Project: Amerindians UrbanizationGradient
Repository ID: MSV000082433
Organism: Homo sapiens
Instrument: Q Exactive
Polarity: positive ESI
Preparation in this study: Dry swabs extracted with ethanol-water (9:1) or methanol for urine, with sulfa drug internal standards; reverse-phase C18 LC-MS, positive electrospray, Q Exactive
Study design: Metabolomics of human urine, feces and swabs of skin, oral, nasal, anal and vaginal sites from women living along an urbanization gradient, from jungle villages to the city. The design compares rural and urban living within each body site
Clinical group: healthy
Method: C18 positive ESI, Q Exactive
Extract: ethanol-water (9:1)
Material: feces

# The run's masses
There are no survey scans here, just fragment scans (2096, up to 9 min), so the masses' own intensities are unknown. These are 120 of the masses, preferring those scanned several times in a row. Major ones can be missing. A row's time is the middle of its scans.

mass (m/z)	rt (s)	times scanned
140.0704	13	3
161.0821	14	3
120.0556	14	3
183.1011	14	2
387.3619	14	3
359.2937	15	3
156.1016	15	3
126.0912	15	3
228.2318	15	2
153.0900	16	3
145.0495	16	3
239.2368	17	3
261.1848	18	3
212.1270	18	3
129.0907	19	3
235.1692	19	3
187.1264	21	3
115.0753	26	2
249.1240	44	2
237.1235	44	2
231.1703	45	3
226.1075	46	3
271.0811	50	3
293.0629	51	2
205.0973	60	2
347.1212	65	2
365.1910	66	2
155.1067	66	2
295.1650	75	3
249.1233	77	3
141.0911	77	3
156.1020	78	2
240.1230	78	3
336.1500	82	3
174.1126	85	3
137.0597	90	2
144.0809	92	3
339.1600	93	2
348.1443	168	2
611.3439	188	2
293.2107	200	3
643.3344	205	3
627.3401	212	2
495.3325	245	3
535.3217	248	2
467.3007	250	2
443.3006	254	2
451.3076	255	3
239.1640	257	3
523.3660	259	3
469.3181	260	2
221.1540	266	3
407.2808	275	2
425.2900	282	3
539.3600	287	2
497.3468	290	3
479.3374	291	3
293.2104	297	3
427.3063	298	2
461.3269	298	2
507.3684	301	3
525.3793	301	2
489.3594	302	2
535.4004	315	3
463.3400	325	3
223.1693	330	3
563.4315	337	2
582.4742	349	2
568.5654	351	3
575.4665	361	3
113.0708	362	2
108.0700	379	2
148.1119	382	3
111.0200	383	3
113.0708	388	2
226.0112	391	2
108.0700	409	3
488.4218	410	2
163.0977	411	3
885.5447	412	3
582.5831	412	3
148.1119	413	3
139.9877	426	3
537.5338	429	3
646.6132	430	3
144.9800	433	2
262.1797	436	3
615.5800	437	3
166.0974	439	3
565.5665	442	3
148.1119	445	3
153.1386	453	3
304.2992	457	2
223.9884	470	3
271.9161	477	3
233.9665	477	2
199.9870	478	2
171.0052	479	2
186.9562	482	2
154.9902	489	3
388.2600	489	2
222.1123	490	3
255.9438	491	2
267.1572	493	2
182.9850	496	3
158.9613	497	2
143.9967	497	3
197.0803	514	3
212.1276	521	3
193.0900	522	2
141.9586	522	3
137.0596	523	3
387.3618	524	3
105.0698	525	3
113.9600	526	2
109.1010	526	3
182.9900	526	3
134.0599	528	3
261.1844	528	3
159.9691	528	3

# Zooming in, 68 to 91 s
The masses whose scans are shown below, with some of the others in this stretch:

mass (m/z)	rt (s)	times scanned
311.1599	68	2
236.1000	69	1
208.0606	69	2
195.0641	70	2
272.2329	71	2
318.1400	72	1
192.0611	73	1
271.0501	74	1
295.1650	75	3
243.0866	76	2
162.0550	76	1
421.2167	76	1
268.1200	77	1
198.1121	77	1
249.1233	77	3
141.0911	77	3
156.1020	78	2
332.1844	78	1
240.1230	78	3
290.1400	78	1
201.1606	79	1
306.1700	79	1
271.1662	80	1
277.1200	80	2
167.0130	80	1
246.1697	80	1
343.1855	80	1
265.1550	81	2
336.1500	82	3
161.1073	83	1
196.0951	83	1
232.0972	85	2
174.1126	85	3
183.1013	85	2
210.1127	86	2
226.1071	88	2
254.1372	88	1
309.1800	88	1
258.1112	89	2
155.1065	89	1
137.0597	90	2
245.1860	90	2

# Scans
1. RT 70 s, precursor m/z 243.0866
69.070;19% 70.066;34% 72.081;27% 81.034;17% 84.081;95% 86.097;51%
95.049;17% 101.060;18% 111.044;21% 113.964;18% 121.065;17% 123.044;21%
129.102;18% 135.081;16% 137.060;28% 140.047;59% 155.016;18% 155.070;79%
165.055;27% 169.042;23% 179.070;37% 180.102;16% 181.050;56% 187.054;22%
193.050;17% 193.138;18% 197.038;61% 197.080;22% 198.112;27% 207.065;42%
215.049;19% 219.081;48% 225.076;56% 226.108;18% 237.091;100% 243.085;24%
Precursor loses H2O to 225.076, 2 H2O to 207.065, CH2O2 + H2O to 179.070, C5H8O4 to 111.044. Small ions: 84.081 C5H10N+, 72.081 C4H10N+, 70.066 C4H8N+, 69.070 C5H9+.

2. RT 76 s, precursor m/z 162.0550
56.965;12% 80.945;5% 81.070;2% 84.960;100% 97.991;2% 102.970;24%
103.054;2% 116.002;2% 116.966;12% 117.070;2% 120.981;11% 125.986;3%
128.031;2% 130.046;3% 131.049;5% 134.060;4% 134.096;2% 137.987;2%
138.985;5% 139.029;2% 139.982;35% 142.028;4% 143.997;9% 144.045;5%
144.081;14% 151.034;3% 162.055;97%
Ion formula C9H8NO2+; adduct and structure open. Possibly formed in the source. Much of the strong signal is not assigned to this ion.

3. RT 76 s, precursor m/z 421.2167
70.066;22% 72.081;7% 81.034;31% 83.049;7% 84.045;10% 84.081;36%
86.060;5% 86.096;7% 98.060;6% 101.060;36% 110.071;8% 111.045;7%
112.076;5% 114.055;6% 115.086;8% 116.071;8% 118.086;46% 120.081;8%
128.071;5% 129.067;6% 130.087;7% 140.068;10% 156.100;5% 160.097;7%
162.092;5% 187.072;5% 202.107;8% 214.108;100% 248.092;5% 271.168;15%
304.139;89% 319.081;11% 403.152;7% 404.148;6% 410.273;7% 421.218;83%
Small ions: 160.097 C7H14NO3+, 120.081 C8H10N+, 118.086 C5H12NO2+, 116.071 C5H10NO2+, 115.086 C5H11N2O+, 114.055 C5H8NO2+, 86.096 C5H12N+, 86.060 C4H8NO+, 84.081 C5H10N+, 84.045 C4H6NO+, 72.081 C4H10N+, 70.066 C4H8N+.

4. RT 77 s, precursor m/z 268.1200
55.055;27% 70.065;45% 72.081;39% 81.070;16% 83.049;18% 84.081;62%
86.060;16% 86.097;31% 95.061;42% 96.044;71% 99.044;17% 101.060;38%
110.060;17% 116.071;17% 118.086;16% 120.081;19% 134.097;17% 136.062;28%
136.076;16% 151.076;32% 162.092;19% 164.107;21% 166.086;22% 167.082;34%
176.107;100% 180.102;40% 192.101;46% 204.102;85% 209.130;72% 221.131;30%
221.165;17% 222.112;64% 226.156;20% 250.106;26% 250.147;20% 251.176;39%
Small ions: 134.097 C9H12N+, 120.081 C8H10N+, 118.086 C5H12NO2+, 116.071 C5H10NO2+, 95.061 C5H7N2+, 86.097 C5H12N+, 86.060 C4H8NO+, 84.081 C5H10N+, 81.070 C6H9+, 72.081 C4H10N+, 70.065 C4H8N+, 55.055 C4H7+.

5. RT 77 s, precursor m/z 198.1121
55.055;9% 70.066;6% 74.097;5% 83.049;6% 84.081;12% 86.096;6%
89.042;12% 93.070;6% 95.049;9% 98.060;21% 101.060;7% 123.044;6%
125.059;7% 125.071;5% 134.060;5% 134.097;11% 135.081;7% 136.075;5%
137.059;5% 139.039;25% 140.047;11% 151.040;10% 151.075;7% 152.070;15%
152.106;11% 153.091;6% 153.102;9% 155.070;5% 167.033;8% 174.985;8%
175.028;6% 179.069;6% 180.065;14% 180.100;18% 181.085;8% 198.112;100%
C10H16NO3+; most likely C10H15NO3 as [M+H]+. No structure assigned.
Peak formulas, by exact mass:
55.055 = C4H7+ (loss of C6H9NO3)
70.066 = C4H8N+ (loss of C6H8O3)
74.097 = C4H12N+ (loss of C6H4O3)
83.049 = C5H7O+ (loss of C5H9NO2)
84.081 = C5H10N+ (loss of C5H6O3)
86.096 = C5H12N+ (loss of C5H4O3)
93.070 = C7H9+ (loss of C3H7NO3)
95.049 = C6H7O+ (loss of C4H9NO2)
98.060 = C5H8NO+ (loss of C5H8O2)
101.060 = C5H9O2+ (loss of C5H7NO)
123.044 = C7H7O2+ (loss of C3H9NO)
125.059 = C7H9O2+ (loss of C3H7NO)
134.060 = C8H8NO+
134.097 = C9H12N+ (loss of CH2O2 + H2O)
135.081 = C9H11O+ (loss of CH5NO2)
136.075 = C8H10NO+ (loss of C2H6O2)
137.059 = C8H9O2+ (loss of C2H7NO)
139.039 = C7H7O3+ (loss of C3H9N)
140.047 = C7H8O3+•
151.075 = C9H11O2+ (loss of CH5NO)
152.070 = C8H10NO2+ (loss of C2H6O)
152.106 = C9H14NO+ (loss of CH2O2)
153.091 = C9H13O2+ (loss of CH3NO)
155.070 = C8H11O3+ (loss of C2H5N)
181.085 = C10H13O3+ (loss of NH3)
198.112 = precursor

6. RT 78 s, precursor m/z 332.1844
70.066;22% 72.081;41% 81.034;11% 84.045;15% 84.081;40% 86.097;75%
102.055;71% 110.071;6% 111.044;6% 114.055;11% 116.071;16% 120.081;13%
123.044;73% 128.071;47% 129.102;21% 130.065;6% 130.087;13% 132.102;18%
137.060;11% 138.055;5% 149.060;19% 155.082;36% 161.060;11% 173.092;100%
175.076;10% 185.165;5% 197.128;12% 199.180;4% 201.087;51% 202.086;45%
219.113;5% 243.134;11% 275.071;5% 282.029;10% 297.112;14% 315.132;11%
C14H26N3O6+; most likely C14H25N3O6 as [M+H]+. No structure assigned.
Peak formulas, by exact mass:
70.066 = C4H8N+
72.081 = C4H10N+
81.034 = C5H5O+
84.045 = C4H6NO+
84.081 = C5H10N+
86.097 = C5H12N+
102.055 = C4H8NO2+
110.071 = C5H8N3+
111.044 = C6H7O2+
114.055 = C5H8NO2+
116.071 = C5H10NO2+
120.081 = C8H10N+
123.044 = C7H7O2+
128.071 = C6H10NO2+
129.102 = C6H13N2O+
130.065 = C9H8N+
130.087 = C6H12NO2+
132.102 = C6H14NO2+
137.060 = C8H9O2+ (loss of C6H17N3O4)
138.055 = C7H8NO2+ (loss of C7H18N2O4)
149.060 = C9H9O2+
155.082 = C7H11N2O2+ (loss of C7H15NO4)
161.060 = C10H9O2+
173.092 = C7H13N2O3+ (loss of C7H13NO3)
175.076 = C11H11O2+
185.165 = C10H21N2O+ (loss of C4H5NO5)
197.128 = C10H17N2O2+ (loss of C4H9NO4)
199.180 = C11H23N2O+ (loss of C3H3NO5)
201.087 = C8H13N2O4+ (loss of C6H13NO2)
202.086 = C12H12NO2+
219.113 = C12H15N2O2+
243.134 = C11H19N2O4+ (loss of C3H7NO2)

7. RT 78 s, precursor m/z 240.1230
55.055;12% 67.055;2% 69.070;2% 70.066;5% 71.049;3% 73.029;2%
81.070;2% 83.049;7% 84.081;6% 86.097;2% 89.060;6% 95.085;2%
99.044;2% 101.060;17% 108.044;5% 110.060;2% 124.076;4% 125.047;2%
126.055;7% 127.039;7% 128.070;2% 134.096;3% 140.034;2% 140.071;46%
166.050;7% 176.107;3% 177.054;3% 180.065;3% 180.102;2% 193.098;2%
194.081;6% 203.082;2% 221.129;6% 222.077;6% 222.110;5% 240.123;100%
Ion formula probably C12H18NO4+.
Peak formulas, by exact mass:
55.055 = C4H7+ (loss of C8H11NO4)
69.070 = C5H9+ (loss of C7H9NO4)
70.066 = C4H8N+ (loss of C8H10O4)
71.049 = C4H7O+ (loss of C8H11NO3)
81.070 = C6H9+ (loss of C6H9NO4)
83.049 = C5H7O+ (loss of C7H11NO3)
84.081 = C5H10N+ (loss of C7H8O4)
89.060 = C4H9O2+ (loss of C8H9NO2)
95.085 = C7H11+ (loss of C5H7NO4)
99.044 = C5H7O2+ (loss of C7H11NO2)
101.060 = C5H9O2+ (loss of C7H9NO2)
108.044 = C6H6NO+ (loss of C6H12O3)
110.060 = C6H8NO+ (loss of C6H10O3)
124.076 = C7H10NO+ (loss of C5H8O3)
126.055 = C6H8NO2+ (loss of C6H10O2)
127.039 = C6H7O3+ (loss of C6H11NO)
128.070 = C6H10NO2+ (loss of C6H8O2)
134.096 = C9H12N+ (loss of C3H6O4)
140.034 = C6H6NO3+ (loss of C6H12O)
140.071 = C7H10NO2+ (loss of C5H8O2)
166.050 = C8H8NO3+ (loss of C4H10O)
176.107 = C11H14NO+ (loss of CH2O2 + H2O)
177.054 = C10H9O3+
180.065 = C9H10NO3+ (loss of C3H8O)
180.102 = C10H14NO2+ (loss of C2H4O2)
194.081 = C10H12NO3+ (loss of C2H6O)
240.123 = precursor

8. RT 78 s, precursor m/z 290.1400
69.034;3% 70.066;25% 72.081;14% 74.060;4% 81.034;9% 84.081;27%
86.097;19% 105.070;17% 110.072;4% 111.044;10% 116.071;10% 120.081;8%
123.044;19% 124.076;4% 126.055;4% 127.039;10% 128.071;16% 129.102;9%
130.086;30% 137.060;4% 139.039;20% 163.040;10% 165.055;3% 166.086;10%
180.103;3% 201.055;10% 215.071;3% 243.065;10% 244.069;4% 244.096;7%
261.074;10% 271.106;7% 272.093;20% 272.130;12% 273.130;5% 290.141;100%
Ion formula probably C16H21ClN3+. This spectrum alone may not be enough to confirm it.

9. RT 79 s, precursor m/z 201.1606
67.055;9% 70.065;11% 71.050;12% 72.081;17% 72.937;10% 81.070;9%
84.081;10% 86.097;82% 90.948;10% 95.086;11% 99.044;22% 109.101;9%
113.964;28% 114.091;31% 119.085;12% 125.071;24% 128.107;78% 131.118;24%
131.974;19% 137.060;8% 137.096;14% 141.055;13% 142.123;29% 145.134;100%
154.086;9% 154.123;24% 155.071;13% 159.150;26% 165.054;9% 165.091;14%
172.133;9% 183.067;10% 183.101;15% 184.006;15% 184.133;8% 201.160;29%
C10H21N2O2+; most likely C10H20N2O2 as [M+H]+. No structure assigned. Likely class: Carboxylic acids and derivatives.
Structure candidates for C10H20N2O2 [M+H]+, most likely first:
CCC(=O)NCCCCCNC(C)=O (in silico) 12%
other 88%
Peak formulas, by exact mass:
67.055 = C5H7+ (loss of C5H14N2O2)
70.065 = C4H8N+ (loss of C6H13NO2)
71.050 = C4H7O+ (loss of C6H14N2O)
72.081 = C4H10N+ (loss of C6H11NO2)
81.070 = C6H9+ (loss of C4H12N2O2)
84.081 = C5H10N+ (loss of C5H11NO2)
86.097 = C5H12N+ (loss of C5H9NO2)
95.086 = C7H11+ (loss of C3H10N2O2)
99.044 = C5H7O2+ (loss of C5H14N2)
109.101 = C8H13+ (loss of C2H8N2O2)
114.091 = C6H12NO+ (loss of C4H9NO)
119.085 = C9H11+
128.107 = C7H14NO+ (loss of C3H7NO)
131.118 = C6H15N2O+ (loss of C4H6O)
137.096 = C9H13O+
142.123 = C8H16NO+ (loss of C2H5NO)
145.134 = C7H17N2O+ (loss of C3H4O)
154.123 = C9H16NO+ (loss of CH5NO)
159.150 = C8H19N2O+ (loss of C2H2O)
172.133 = C9H18NO2+ (loss of CH3N)
184.133 = C10H18NO2+ (loss of NH3)
201.160 = precursor

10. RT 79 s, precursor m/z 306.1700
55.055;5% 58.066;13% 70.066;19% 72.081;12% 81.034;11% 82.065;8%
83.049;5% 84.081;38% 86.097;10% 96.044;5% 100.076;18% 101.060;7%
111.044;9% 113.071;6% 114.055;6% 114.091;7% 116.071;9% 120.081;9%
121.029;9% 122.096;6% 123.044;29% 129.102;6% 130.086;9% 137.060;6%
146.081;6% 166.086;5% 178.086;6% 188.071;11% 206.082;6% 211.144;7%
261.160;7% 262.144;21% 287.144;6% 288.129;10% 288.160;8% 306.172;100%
C17H24NO4+; most likely C17H23NO4 as [M+H]+. No structure assigned.
Peak formulas, by exact mass:
55.055 = C4H7+
58.066 = C3H8N+
70.066 = C4H8N+
72.081 = C4H10N+
81.034 = C5H5O+
82.065 = C5H8N+
83.049 = C5H7O+
84.081 = C5H10N+
86.097 = C5H12N+
96.044 = C5H6NO+
100.076 = C5H10NO+
101.060 = C5H9O2+
111.044 = C6H7O2+ (loss of C11H17NO2)
114.055 = C5H8NO2+ (loss of C12H16O2)
114.091 = C6H12NO+ (loss of C11H12O3)
116.071 = C5H10NO2+ (loss of C12H14O2)
120.081 = C8H10N+ (loss of C9H14O4)
121.029 = C7H5O2+ (loss of C10H19NO2)
122.096 = C8H12N+ (loss of C9H12O4)
123.044 = C7H7O2+ (loss of C10H17NO2)
130.086 = C6H12NO2+ (loss of C11H12O2)
137.060 = C8H9O2+ (loss of C9H15NO2)
146.081 = C6H12NO3+ (loss of C11H12O)
166.086 = C9H12NO2+ (loss of C8H12O2)
178.086 = C10H12NO2+ (loss of C7H12O2)
188.071 = C11H10NO2+ (loss of C6H14O2)
206.082 = C11H12NO3+ (loss of C6H12O)
262.144 = C15H20NO3+ (loss of C2H4O)
288.160 = C17H22NO3+ (loss of H2O)
306.172 = precursor

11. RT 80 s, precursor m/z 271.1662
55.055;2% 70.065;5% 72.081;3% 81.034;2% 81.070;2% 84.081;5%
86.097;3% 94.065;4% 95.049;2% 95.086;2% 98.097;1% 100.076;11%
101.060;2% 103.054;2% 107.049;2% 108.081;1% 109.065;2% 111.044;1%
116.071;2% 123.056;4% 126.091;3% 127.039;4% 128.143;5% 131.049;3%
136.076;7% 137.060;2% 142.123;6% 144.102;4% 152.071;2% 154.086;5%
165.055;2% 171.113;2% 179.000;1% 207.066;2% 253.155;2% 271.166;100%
Precursor loses H2O to 253.155, C5H7NO3 to 142.123. Tentative formulas, best first: C13H23N2O4+, score 0.70. Top candidate: [M+H]+ of C13H22N2O4. Under C13H23N2O4+: peaks explained: 253.155 C13H21N2O3+, 171.113 C8H15N2O2+, 154.086 C8H12NO2+, 152.071 C8H10NO2+, 144.102 C7H14NO2+, 142.123 C8H16NO+, 137.060 C8H9O2+, 136.076 C8H10NO+, 131.049 C9H7O+, 128.143 C8H18N+, 127.039 C6H7O3+, 126.091 C7H12NO+, 123.056 C6H7N2O+, 116.071 C5H10NO2+, 111.044 C6H7O2+, 109.065 C7H9O+, 108.081 C7H10N+, 107.049 C7H7O+, 103.054 C8H7+, 101.060 C5H9O2+, 100.076 C5H10NO+, 98.097 C6H12N+, 95.086 C7H11+, 95.049 C6H7O+, 94.065 C6H8N+, 86.097 C5H12N+, 84.081 C5H10N+, 81.070 C6H9+, 81.034 C5H5O+, 72.081 C4H10N+, 70.065 C4H8N+, 55.055 C4H7+.

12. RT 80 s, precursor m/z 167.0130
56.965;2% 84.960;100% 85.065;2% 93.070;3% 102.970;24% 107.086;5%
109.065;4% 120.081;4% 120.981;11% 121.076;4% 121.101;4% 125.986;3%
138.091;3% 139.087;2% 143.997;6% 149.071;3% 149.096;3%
Reads as inorganic or metal-containing ion.

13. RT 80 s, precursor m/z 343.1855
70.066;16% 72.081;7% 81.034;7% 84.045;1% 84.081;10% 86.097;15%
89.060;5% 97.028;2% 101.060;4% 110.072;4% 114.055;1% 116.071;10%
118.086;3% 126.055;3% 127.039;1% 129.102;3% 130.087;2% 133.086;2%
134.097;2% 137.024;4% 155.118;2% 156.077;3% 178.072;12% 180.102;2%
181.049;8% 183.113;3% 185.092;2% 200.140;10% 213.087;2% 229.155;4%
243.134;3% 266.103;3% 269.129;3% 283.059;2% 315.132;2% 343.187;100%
Small ions: 134.097 C9H12N+, 118.086 C5H12NO2+, 116.071 C5H10NO2+, 114.055 C5H8NO2+, 89.060 C4H9O2+, 86.097 C5H12N+, 84.081 C5H10N+, 84.045 C4H6NO+, 72.081 C4H10N+, 70.066 C4H8N+. Tentative formulas, best first: C16H27N2O6+, score 0.38.

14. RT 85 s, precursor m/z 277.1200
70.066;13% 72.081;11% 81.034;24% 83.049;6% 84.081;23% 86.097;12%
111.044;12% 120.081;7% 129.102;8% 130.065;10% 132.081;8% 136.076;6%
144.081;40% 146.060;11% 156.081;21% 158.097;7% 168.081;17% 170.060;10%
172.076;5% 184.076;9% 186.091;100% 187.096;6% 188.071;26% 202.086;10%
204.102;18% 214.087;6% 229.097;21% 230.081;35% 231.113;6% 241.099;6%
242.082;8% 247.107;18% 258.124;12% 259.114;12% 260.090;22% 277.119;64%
C14H17N2O4+; most likely C14H16N2O4 as [M+H]+. No structure assigned.
Peak formulas, by exact mass:
70.066 = C4H8N+
72.081 = C4H10N+
81.034 = C5H5O+ (loss of C9H12N2O3)
83.049 = C5H7O+ (loss of C9H10N2O3)
84.081 = C5H10N+ (loss of C9H7NO4)
86.097 = C5H12N+ (loss of C9H5NO4)
111.044 = C6H7O2+ (loss of C8H10N2O2)
120.081 = C8H10N+ (loss of C6H7NO4)
129.102 = C6H13N2O+ (loss of C8H4O3)
130.065 = C9H8N+ (loss of C5H9NO4)
132.081 = C9H10N+ (loss of C5H7NO4)
136.076 = C8H10NO+ (loss of C6H7NO3)
144.081 = C10H10N+ (loss of C4H7NO4)
146.060 = C9H8NO+ (loss of C5H9NO3)
156.081 = C11H10N+ (loss of C3H7NO4)
158.097 = C11H12N+ (loss of C3H5NO4)
168.081 = C12H10N+ (loss of C2H7NO4)
170.060 = C11H8NO+ (loss of C3H9NO3)
172.076 = C11H10NO+ (loss of C3H7NO3)
184.076 = C12H10NO+ (loss of C2H7NO3)
186.091 = C12H12NO+ (loss of C2H5NO3)
188.071 = C11H10NO2+ (loss of C3H7NO2)
202.086 = C12H12NO2+ (loss of C2H5NO2)
204.102 = C12H14NO2+ (loss of C2H3NO2)
214.087 = C13H12NO2+ (loss of CH5NO2)
229.097 = C13H13N2O2+ (loss of CH4O2)
230.081 = C13H12NO3+ (loss of CH5NO)
231.113 = C13H15N2O2+ (loss of CH2O2)
241.099 = C14H13N2O2+ (loss of 2 H2O)
242.082 = C14H12NO3+ (loss of H2O + NH3)
247.107 = C13H15N2O3+ (loss of CH2O)
260.090 = C14H14NO4+ (loss of NH3)
277.119 = precursor

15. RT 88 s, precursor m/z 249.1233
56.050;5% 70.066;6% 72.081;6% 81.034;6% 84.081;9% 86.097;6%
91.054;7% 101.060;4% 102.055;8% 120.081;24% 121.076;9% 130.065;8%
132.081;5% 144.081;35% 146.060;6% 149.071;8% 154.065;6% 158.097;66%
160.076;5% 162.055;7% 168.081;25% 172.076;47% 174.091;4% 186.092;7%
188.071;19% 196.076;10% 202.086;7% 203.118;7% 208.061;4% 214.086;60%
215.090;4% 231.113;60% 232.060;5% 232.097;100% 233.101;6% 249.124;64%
Ion formula C13H17N2O3+; adduct and structure open.
Structure candidates for C13H16N2O3 [M+H]+, most likely first:
2-amino-3-[2-(2-hydroxyethyl)-1H-indol-3-yl]propanoic acid, NC(Cc1c(CCO)[nH]c2ccccc12)C(=O)O 20%
other 80%
Peak formulas, by exact mass:
56.050 = C3H6N+ (loss of C10H11NO3)
70.066 = C4H8N+ (loss of C9H9NO3)
72.081 = C4H10N+ (loss of C9H7NO3)
81.034 = C5H5O+ (loss of C8H12N2O2)
84.081 = C5H10N+ (loss of C8H7NO3)
86.097 = C5H12N+ (loss of C8H5NO3)
91.054 = C7H7+ (loss of C6H10N2O3)
101.060 = C5H9O2+ (loss of C8H8N2O)
102.055 = C4H8NO2+ (loss of C9H9NO)
120.081 = C8H10N+ (loss of C5H7NO3)
121.076 = C7H9N2+ (loss of C6H8O3)
130.065 = C9H8N+ (loss of C4H9NO3)
132.081 = C9H10N+ (loss of C4H7NO3)
144.081 = C10H10N+ (loss of C3H7NO3)
146.060 = C9H8NO+ (loss of C4H9NO2)
149.071 = C8H9N2O+ (loss of C5H8O2)
154.065 = C11H8N+
158.097 = C11H12N+ (loss of C2H5NO3)
160.076 = C10H10NO+ (loss of C3H7NO2)
162.055 = C9H8NO2+ (loss of C4H9NO)
168.081 = C12H10N+
172.076 = C11H10NO+ (loss of C2H7NO2)
186.092 = C12H12NO+ (loss of CH5NO2)
188.071 = C11H10NO2+ (loss of C2H7NO)
196.076 = C13H10NO+ (loss of 2 H2O + NH3)
202.086 = C12H12NO2+ (loss of CH5NO)
203.118 = C12H15N2O+ (loss of CH2O2)
214.086 = C13H12NO2+ (loss of H2O + NH3)
231.113 = C13H15N2O2+ (loss of H2O)
232.097 = C13H14NO3+ (loss of NH3)
249.124 = precursor

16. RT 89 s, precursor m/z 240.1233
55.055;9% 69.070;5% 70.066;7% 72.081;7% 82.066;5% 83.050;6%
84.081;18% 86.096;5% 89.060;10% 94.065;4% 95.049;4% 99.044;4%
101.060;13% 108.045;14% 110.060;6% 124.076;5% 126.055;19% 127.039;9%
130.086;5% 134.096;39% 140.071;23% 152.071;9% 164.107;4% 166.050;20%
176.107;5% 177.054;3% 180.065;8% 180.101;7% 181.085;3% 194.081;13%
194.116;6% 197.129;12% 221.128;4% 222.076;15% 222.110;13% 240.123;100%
C12H18NO4+; most likely C12H17NO4 as [M+H]+. No structure assigned.
Peak formulas, by exact mass:
55.055 = C4H7+ (loss of C8H11NO4)
69.070 = C5H9+ (loss of C7H9NO4)
70.066 = C4H8N+ (loss of C8H10O4)
72.081 = C4H10N+ (loss of C8H8O4)
82.066 = C5H8N+ (loss of C7H10O4)
83.050 = C5H7O+ (loss of C7H11NO3)
84.081 = C5H10N+ (loss of C7H8O4)
86.096 = C5H12N+ (loss of C7H6O4)
89.060 = C4H9O2+ (loss of C8H9NO2)
94.065 = C6H8N+ (loss of C6H10O4)
95.049 = C6H7O+ (loss of C6H11NO3)
99.044 = C5H7O2+ (loss of C7H11NO2)
101.060 = C5H9O2+ (loss of C7H9NO2)
108.045 = C6H6NO+ (loss of C6H12O3)
110.060 = C6H8NO+ (loss of C6H10O3)
124.076 = C7H10NO+ (loss of C5H8O3)
126.055 = C6H8NO2+ (loss of C6H10O2)
127.039 = C6H7O3+ (loss of C6H11NO)
130.086 = C6H12NO2+ (loss of C6H6O2)
134.096 = C9H12N+ (loss of C3H6O4)
140.071 = C7H10NO2+ (loss of C5H8O2)
152.071 = C8H10NO2+ (loss of C4H8O2)
164.107 = C10H14NO+ (loss of C2H4O3)
166.050 = C8H8NO3+ (loss of C4H10O)
176.107 = C11H14NO+ (loss of CH2O2 + H2O)
177.054 = C10H9O3+
180.065 = C9H10NO3+ (loss of C3H8O)
180.101 = C10H14NO2+ (loss of C2H4O2)
181.085 = C10H13O3+ (loss of C2H5NO)
194.081 = C10H12NO3+ (loss of C2H6O)
240.123 = precursor

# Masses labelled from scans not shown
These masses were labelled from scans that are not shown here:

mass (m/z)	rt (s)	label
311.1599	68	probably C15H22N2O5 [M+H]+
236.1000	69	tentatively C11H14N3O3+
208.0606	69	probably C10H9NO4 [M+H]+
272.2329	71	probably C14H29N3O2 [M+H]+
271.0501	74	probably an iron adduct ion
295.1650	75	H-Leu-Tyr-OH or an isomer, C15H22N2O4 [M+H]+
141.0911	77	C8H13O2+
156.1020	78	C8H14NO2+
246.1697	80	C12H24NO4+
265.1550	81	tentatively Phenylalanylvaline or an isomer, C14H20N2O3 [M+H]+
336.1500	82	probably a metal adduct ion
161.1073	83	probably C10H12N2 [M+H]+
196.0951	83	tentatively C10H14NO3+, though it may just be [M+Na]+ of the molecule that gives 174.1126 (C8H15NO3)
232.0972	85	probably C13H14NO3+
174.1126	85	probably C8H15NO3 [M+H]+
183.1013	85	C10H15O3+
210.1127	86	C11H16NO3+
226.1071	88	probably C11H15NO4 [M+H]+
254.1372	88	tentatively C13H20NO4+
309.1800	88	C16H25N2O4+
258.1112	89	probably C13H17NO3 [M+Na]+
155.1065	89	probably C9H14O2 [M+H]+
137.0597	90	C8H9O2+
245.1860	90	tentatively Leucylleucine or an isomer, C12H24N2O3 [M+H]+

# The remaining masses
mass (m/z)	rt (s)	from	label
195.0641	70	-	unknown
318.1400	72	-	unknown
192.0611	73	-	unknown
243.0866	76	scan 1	unknown
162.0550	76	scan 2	probably C9H8NO2+ (the spectrum may be mixed)
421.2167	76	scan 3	unknown
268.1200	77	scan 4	unknown
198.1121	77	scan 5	probably C10H15NO3 [M+H]+
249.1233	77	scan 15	C13H17N2O3+
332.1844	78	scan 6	probably C14H25N3O6 [M+H]+
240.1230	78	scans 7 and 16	probably C12H17NO4 [M+H]+
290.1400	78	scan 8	tentatively C16H21ClN3+
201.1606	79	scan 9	probably C10H20N2O2 [M+H]+
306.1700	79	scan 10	probably C17H23NO4 [M+H]+
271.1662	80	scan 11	unknown
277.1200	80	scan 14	probably C14H16N2O4 [M+H]+
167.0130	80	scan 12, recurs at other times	probably an inorganic or metal-containing ion (perhaps background, or a peak's tail)
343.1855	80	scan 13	unknown